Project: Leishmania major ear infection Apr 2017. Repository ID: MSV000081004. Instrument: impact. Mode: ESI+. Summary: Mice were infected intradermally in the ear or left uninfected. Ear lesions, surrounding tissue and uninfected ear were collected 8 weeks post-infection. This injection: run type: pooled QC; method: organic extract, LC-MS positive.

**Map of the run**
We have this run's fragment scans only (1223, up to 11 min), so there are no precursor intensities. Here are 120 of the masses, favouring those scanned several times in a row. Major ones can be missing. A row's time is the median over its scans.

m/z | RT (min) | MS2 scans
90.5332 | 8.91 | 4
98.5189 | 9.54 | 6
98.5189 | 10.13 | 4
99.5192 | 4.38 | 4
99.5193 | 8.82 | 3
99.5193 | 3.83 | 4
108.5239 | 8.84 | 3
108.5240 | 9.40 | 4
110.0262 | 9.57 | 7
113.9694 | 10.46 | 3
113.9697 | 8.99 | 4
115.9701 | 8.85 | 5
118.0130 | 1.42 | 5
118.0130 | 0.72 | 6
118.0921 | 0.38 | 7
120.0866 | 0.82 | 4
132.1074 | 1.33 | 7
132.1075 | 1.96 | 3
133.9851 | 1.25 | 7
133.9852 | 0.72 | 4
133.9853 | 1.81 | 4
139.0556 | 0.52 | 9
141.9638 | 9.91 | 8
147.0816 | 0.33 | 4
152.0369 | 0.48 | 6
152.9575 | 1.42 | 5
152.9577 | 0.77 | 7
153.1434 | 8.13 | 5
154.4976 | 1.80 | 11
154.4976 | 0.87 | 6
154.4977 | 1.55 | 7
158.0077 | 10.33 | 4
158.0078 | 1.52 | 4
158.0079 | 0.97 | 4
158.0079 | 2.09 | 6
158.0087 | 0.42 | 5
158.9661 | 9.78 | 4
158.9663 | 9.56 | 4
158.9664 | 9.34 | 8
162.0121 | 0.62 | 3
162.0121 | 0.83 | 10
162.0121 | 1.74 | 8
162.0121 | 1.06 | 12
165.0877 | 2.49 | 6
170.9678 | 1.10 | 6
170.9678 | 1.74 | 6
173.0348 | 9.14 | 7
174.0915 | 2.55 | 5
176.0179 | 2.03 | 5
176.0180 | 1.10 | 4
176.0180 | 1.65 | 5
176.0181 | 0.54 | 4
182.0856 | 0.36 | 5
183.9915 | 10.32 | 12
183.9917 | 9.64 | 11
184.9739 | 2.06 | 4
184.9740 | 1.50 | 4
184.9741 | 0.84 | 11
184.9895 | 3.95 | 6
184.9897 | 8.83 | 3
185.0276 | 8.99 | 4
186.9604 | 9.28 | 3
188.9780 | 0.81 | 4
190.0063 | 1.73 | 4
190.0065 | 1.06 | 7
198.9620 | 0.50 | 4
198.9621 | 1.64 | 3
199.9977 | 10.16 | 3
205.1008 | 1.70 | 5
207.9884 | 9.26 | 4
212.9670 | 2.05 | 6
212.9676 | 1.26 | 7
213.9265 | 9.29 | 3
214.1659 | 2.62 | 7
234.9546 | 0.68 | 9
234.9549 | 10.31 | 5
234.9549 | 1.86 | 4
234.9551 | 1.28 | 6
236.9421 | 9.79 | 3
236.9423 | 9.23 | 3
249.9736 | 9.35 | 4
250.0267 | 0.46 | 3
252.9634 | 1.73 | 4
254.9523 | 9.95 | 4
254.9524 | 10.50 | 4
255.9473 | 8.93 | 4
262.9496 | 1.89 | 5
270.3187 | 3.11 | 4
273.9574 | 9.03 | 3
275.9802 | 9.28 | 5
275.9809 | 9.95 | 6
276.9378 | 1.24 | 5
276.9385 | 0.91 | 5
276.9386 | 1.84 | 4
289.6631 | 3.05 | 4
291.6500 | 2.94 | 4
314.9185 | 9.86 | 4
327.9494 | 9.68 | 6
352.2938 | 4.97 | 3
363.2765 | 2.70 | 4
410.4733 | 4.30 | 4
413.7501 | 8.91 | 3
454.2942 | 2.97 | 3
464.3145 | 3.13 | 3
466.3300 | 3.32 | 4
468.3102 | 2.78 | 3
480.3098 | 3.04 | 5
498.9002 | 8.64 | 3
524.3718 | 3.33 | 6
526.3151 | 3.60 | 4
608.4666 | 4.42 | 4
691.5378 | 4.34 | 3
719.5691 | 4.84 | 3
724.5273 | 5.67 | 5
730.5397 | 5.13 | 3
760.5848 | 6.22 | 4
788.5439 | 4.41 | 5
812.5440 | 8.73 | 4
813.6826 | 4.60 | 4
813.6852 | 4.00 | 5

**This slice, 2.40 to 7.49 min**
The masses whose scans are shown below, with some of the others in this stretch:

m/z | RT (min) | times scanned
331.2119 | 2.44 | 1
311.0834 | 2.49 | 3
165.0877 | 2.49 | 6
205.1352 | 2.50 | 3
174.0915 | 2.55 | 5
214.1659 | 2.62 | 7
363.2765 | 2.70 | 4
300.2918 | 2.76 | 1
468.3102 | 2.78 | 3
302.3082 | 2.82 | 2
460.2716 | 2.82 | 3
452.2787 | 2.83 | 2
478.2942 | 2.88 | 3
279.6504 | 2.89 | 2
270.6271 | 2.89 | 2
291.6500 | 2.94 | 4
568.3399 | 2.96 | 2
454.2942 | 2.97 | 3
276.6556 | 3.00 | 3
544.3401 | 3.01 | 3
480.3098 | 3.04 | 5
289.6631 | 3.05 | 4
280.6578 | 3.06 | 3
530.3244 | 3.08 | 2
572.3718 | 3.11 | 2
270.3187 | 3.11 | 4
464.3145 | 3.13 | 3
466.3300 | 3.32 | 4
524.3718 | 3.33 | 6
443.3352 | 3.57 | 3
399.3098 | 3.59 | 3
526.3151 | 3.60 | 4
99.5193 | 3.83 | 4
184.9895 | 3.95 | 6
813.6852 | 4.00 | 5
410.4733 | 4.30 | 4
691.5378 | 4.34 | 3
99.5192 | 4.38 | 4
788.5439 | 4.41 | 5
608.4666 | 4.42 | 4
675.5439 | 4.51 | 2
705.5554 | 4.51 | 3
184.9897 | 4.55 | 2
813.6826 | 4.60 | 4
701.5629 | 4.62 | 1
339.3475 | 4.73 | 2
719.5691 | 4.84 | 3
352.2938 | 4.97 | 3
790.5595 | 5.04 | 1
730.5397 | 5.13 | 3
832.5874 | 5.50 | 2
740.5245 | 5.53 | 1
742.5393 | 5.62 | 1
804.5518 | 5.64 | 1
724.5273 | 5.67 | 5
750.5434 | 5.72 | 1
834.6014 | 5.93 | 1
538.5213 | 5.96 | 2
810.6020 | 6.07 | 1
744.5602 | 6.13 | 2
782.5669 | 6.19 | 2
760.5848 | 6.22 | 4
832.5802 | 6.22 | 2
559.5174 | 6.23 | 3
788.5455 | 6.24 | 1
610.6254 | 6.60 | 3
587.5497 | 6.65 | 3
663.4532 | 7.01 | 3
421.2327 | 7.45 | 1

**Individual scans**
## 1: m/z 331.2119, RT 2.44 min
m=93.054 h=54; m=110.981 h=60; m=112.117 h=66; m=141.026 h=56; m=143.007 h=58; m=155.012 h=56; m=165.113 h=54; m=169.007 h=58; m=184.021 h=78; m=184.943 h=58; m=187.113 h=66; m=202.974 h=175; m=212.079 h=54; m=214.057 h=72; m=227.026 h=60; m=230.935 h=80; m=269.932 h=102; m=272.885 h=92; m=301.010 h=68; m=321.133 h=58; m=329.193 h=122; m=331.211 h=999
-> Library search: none. No formula scored well.

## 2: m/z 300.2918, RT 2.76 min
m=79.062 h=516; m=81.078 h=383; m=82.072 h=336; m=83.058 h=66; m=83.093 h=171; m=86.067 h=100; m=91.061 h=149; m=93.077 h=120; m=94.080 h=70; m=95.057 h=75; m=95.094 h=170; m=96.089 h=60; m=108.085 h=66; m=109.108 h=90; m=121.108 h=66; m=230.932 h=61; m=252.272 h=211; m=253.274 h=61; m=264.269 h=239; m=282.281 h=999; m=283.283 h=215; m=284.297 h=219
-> Ion formula probably C18H38NO2+. A better scan would help confirm this.

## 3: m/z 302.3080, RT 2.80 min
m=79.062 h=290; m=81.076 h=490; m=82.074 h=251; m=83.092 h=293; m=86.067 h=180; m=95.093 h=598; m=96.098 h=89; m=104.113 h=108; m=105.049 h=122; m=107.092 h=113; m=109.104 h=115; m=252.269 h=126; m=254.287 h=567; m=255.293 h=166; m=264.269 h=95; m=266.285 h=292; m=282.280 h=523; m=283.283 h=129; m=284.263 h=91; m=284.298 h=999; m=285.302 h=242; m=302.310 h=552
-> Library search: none. No formula scored well. Neutral losses: H2O to 284.298.

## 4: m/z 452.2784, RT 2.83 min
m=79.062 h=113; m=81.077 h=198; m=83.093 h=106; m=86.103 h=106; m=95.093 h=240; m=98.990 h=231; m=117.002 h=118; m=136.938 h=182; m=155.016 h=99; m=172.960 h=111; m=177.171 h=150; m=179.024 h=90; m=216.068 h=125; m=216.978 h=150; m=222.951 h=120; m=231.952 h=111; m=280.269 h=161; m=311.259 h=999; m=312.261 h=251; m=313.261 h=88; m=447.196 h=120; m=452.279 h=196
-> Fragments are those of a lysophosphatidylethanolamine. Mass fits LPE 16:1, C21H42NO7P, as [M+H]+.
Fragment ions:
- m/z 452.279 C21H43NO7P+ (precursor)
- m/z 311.259 C19H35O3+ (loss of C2H8NO4P)

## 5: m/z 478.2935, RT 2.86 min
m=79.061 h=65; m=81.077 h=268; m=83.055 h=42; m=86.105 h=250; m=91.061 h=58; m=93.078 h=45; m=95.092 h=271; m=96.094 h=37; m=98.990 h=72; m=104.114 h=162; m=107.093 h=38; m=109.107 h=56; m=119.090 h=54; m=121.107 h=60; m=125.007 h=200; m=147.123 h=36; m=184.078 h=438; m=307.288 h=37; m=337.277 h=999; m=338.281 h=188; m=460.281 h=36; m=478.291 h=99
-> The ion is C23H45NO7P+. Estimated probability 0.97. Class: Glycerophospholipids.
Fragment ions:
- m/z 478.291 C23H45NO7P+ (precursor)
- m/z 337.277 C21H37O3+ (loss of C2H8NO4P)
- m/z 184.078 C12H10NO+

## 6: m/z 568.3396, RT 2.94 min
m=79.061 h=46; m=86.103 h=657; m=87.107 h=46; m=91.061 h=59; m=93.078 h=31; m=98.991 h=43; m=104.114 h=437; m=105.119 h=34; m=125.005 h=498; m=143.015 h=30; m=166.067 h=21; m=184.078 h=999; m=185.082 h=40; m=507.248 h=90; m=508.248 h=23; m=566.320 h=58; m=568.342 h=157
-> Tentatively the lipid LPC 22:6 (C30H50NO7P, [M+H]+). Some main peaks are unassigned, so the spectrum may be mixed.

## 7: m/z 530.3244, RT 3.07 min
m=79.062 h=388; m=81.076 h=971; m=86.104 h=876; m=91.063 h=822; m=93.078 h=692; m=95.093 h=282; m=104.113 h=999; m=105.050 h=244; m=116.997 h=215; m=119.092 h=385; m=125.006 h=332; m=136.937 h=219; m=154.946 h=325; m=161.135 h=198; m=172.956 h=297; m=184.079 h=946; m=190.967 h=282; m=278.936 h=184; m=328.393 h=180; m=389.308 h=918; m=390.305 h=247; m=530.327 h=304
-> Level 4: C27H49NO7P+.
Fragment ions:
- m/z 530.327 C27H49NO7P+ (precursor)
- m/z 390.305 C24H40NO3+ (loss of C3H9O4P)
- m/z 389.308 C25H41O3+ (loss of C2H8NO4P)

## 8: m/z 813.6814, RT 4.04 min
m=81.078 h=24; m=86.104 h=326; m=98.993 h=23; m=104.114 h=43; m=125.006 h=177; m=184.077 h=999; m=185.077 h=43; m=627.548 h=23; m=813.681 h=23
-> C47H94N2O6P+; most likely C47H93N2O6P as [M+H]+. No structure assigned. Estimated probability 0.96. Class: Sphingolipids.
Fragment ions:
- m/z 813.681 C47H94N2O6P+ (precursor)
- m/z 184.077 C12H10NO+

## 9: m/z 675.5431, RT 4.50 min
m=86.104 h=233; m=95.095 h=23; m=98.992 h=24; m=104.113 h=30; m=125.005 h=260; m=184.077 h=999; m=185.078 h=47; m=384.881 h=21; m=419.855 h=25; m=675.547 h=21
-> C37H76N2O6P+; most likely C37H75N2O6P as [M+H]+. No structure assigned. Estimated probability 0.92. Class: Sphingolipids. A better scan would help confirm this.
Fragment ions:
- m/z 675.547 C37H76N2O6P+ (precursor)
- m/z 184.077 C12H10NO+

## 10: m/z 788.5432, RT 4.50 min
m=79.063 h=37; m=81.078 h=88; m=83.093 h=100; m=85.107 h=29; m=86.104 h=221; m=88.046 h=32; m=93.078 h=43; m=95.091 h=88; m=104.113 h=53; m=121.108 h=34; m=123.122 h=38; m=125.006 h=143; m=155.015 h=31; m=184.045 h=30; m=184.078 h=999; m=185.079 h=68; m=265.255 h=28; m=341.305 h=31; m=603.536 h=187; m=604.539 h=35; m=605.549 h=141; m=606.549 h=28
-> Tentatively the lipid PS 36:2 (C42H78NO10P, [M+H]+). Estimated probability 0.58.
Fragment ions:
- m/z 603.536 C39H71O4+ (loss of C3H8NO6P)
- m/z 184.078 C12H10NO+

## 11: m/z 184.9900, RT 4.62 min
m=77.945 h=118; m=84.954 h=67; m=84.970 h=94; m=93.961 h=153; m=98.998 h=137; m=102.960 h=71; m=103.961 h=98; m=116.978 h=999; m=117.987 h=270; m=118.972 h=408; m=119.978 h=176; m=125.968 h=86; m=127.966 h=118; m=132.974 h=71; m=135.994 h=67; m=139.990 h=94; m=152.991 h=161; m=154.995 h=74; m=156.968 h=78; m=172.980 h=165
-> Likely inorganic or metal-containing ion. Estimated probability 0.80.

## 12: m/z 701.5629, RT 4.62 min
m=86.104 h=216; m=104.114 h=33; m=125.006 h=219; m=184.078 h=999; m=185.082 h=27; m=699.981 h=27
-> C39H78N2O6P+; most likely C39H77N2O6P as [M+H]+. No structure assigned. Estimated probability 0.94. Class: Sphingolipids.
Fragment ions:
- m/z 184.078 C12H10NO+

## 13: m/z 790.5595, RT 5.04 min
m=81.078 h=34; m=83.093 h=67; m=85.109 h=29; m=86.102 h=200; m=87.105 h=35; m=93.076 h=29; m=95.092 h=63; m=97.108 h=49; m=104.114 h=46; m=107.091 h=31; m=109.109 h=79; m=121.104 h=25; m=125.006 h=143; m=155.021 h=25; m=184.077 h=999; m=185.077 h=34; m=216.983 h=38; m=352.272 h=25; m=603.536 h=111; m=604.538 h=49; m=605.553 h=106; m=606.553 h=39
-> C42H81NO10P+; most likely C42H80NO10P as [M+H]+. No structure assigned. Estimated probability 0.84. Class: Glycerophospholipids.
Fragment ions:
- m/z 605.553 C39H73O4+ (loss of C3H8NO6P)
- m/z 603.536 C39H71O4+ (loss of C3H10NO6P)
- m/z 184.077 C12H10NO+

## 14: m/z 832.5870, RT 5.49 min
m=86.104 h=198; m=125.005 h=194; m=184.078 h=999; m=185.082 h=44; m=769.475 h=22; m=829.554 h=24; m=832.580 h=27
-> C48H83NO8P+; most likely C48H82NO8P as [M+H]+. No structure assigned. Estimated probability 0.92. Class: Glycerophospholipids. A better scan would help confirm this.
Fragment ions:
- m/z 184.078 C12H10NO+

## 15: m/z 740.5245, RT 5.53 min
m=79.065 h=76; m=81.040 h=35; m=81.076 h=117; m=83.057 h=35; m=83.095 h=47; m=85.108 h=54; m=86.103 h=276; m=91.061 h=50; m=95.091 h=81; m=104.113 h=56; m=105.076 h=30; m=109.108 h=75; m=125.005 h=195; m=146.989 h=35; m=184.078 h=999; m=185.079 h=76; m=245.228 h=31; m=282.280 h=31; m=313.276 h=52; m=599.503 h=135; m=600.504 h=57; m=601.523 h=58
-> The ion is C41H75NO8P+. Estimated probability 1.00. Class: Glycerophospholipids.
Fragment ions:
- m/z 601.523 C39H69O4+ (loss of C2H6NO4P)
- m/z 599.503 C39H67O4+ (loss of C2H8NO4P)
- m/z 313.276 C19H37O3+
- m/z 184.078 C12H10NO+

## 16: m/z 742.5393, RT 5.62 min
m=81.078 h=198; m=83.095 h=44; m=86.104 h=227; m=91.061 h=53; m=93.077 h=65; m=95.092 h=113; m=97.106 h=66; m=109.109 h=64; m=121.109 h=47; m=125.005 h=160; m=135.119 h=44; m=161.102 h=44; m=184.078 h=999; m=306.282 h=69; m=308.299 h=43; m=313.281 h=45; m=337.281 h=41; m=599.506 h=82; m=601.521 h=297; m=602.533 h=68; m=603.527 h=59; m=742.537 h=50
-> The ion is C41H77NO8P+. Estimated probability 0.99. Class: Glycerophospholipids.
Fragment ions:
- m/z 601.521 C39H69O4+ (loss of C2H8NO4P)
- m/z 599.506 C39H67O4+
- m/z 308.299 C20H38NO+
- m/z 306.282 C20H36NO+
- m/z 184.078 C12H10NO+

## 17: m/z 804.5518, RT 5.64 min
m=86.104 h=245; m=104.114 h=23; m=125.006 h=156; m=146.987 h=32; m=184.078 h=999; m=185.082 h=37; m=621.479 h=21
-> [M+H]+ of PC 38:7, C46H78NO8P. Estimated probability 0.95.
Fragment ions:
- m/z 184.078 C12H10NO+

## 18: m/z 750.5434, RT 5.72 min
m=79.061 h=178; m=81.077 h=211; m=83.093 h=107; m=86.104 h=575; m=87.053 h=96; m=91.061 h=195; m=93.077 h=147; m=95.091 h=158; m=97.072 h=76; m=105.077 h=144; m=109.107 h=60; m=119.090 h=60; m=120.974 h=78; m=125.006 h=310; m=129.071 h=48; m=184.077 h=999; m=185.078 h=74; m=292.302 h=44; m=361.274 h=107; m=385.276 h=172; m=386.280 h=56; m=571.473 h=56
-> Ion formula probably C43H77NO7P+.

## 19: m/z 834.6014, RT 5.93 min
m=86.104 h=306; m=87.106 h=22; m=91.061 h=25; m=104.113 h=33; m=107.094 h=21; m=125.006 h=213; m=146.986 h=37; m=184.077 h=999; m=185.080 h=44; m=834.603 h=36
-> C48H85NO8P+; most likely C48H84NO8P as [M+H]+. No structure assigned. Estimated probability 1.00.
Fragment ions:
- m/z 834.603 C48H85NO8P+ (precursor)
- m/z 184.077 C12H10NO+

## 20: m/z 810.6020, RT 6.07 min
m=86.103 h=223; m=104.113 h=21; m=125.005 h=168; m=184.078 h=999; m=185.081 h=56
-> C46H85NO8P+; most likely C46H84NO8P as [M+H]+. No structure assigned. Estimated probability 0.93. Class: Glycerophospholipids. A better scan would help confirm this.
Fragment ions:
- m/z 184.078 C12H10NO+

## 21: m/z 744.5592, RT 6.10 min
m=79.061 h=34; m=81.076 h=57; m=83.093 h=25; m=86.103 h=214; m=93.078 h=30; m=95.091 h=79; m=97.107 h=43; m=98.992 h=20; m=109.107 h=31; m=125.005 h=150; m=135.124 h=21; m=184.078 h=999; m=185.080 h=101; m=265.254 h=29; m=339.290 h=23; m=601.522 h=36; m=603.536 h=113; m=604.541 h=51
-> The ion is C41H79NO8P+. Estimated probability 0.92. Class: Glycerophospholipids. A better scan would help confirm this.
Fragment ions:
- m/z 603.536 C39H71O4+ (loss of C2H8NO4P)
- m/z 184.078 C12H10NO+

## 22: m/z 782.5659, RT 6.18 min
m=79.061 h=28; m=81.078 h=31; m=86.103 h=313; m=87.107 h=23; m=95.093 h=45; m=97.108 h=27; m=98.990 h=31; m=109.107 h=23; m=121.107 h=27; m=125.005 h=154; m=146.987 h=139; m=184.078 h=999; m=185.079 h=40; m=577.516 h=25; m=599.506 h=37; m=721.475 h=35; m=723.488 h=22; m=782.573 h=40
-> [M+H]+ of PC 36:4, C44H80NO8P. Estimated probability 1.00.
Fragment ions:
- m/z 782.573 C44H81NO8P+ (precursor)
- m/z 184.078 C12H10NO+

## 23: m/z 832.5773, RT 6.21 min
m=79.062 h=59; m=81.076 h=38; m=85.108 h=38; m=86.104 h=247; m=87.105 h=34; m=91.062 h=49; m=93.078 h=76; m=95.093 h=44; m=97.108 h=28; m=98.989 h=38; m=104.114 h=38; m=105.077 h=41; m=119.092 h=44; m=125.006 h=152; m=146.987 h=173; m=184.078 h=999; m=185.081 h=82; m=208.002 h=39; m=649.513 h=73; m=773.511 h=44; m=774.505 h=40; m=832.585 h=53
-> Likely the lipid PC 40:7 (C48H82NO8P, [M+H]+). A better scan would help confirm this. Estimated probability 0.70.
Fragment ions:
- m/z 832.585 C48H83NO8P+ (precursor)
- m/z 774.505 C44H73NO8P+ (loss of C4H10)
- m/z 773.511 C45H74O8P+ (loss of C3H9N)
- m/z 184.078 C12H10NO+

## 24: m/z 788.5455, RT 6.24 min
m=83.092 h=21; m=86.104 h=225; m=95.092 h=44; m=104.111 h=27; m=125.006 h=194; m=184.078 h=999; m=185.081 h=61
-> Tentatively the lipid PC 34:3;O2 (C42H78NO10P, [M+H]+). Estimated probability 0.62.
Fragment ions:
- m/z 184.078 C12H10NO+

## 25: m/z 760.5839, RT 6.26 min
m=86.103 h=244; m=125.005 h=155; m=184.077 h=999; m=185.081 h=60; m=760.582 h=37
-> C42H83NO8P+; most likely C42H82NO8P as [M+H]+. No structure assigned. A better scan would help confirm this. Estimated probability 0.89.
Fragment ions:
- m/z 760.582 C42H83NO8P+ (precursor)
- m/z 184.077 C12H10NO+

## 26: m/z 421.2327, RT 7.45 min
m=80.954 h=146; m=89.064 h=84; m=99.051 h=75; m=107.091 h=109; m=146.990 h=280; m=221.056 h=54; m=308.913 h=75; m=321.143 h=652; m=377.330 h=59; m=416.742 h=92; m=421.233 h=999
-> [M+Na]+ of C18H39O7P; best candidate, uncertain: Tri(butoxyethyl)phosphate, CCCCOCCOP(=O)(OCCOCCCC)OCCOCCCC.

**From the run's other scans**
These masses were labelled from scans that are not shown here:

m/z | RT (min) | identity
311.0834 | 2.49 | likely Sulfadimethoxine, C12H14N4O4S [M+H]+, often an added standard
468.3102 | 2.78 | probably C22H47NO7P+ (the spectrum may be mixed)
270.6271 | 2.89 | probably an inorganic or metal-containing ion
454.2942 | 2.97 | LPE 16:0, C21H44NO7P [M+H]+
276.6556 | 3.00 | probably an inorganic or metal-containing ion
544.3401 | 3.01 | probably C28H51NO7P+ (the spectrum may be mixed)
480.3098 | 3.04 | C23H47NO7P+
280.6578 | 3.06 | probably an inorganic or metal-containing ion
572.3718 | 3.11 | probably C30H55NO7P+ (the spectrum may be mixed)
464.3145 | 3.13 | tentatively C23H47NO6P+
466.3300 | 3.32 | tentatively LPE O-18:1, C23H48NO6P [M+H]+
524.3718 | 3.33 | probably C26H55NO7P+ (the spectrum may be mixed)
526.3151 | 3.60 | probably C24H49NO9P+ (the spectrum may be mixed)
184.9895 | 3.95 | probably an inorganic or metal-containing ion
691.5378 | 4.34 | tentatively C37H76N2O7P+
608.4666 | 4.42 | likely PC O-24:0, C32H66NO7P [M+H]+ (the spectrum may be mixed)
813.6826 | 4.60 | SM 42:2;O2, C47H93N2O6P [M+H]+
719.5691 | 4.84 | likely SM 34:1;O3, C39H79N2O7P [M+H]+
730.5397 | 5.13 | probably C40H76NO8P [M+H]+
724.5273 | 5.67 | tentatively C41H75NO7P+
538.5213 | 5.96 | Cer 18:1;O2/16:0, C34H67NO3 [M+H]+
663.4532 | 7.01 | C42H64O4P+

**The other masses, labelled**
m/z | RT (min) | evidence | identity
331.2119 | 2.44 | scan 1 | unassigned
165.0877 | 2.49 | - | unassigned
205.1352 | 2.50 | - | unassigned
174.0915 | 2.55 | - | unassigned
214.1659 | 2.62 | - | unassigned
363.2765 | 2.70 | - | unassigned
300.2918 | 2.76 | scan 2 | tentatively C18H38NO2+
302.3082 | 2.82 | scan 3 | unassigned
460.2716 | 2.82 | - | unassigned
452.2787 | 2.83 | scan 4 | LPE 16:1, C21H42NO7P [M+H]+
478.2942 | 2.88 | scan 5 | C23H45NO7P+
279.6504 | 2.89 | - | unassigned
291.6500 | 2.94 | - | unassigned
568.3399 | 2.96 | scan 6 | tentatively LPC 22:6, C30H50NO7P [M+H]+ (the spectrum may be mixed)
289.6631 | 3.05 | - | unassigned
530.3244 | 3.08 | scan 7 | C27H49NO7P+
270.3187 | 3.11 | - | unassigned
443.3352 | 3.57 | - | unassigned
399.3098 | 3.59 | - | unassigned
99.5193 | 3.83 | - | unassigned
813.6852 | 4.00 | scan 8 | probably C47H93N2O6P [M+H]+
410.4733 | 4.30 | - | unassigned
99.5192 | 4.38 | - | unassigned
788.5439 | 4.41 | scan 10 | tentatively PS 36:2, C42H78NO10P [M+H]+
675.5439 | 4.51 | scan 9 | probably C37H75N2O6P [M+H]+
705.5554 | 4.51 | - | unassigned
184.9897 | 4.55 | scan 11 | probably an inorganic or metal-containing ion
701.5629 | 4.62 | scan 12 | probably C39H77N2O6P [M+H]+
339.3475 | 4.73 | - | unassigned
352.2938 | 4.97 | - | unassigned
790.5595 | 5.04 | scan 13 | probably C42H80NO10P [M+H]+
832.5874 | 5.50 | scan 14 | probably C48H82NO8P [M+H]+
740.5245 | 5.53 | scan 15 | C41H75NO8P+
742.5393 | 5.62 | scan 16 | C41H77NO8P+
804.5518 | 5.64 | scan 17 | PC 38:7, C46H78NO8P [M+H]+
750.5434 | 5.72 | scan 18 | tentatively C43H77NO7P+
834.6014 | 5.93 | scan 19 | probably C48H84NO8P [M+H]+
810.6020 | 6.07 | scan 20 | probably C46H84NO8P [M+H]+
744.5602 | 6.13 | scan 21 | probably C41H79NO8P+
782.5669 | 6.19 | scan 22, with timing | PC 36:4, C44H80NO8P [M+H]+, though it may just be [M+Na]+ of the molecule that gives 760.5848 (C42H82NO8P)
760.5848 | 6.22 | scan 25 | probably C42H82NO8P [M+H]+
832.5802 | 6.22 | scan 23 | likely PC 40:7, C48H82NO8P [M+H]+
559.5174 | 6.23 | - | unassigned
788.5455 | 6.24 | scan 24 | tentatively PC 34:3;O2, C42H78NO10P [M+H]+
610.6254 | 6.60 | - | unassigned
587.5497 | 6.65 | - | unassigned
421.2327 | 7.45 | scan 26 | tentatively Tri(butoxyethyl)phosphate, C18H39O7P [M+Na]+, usually a lab contaminant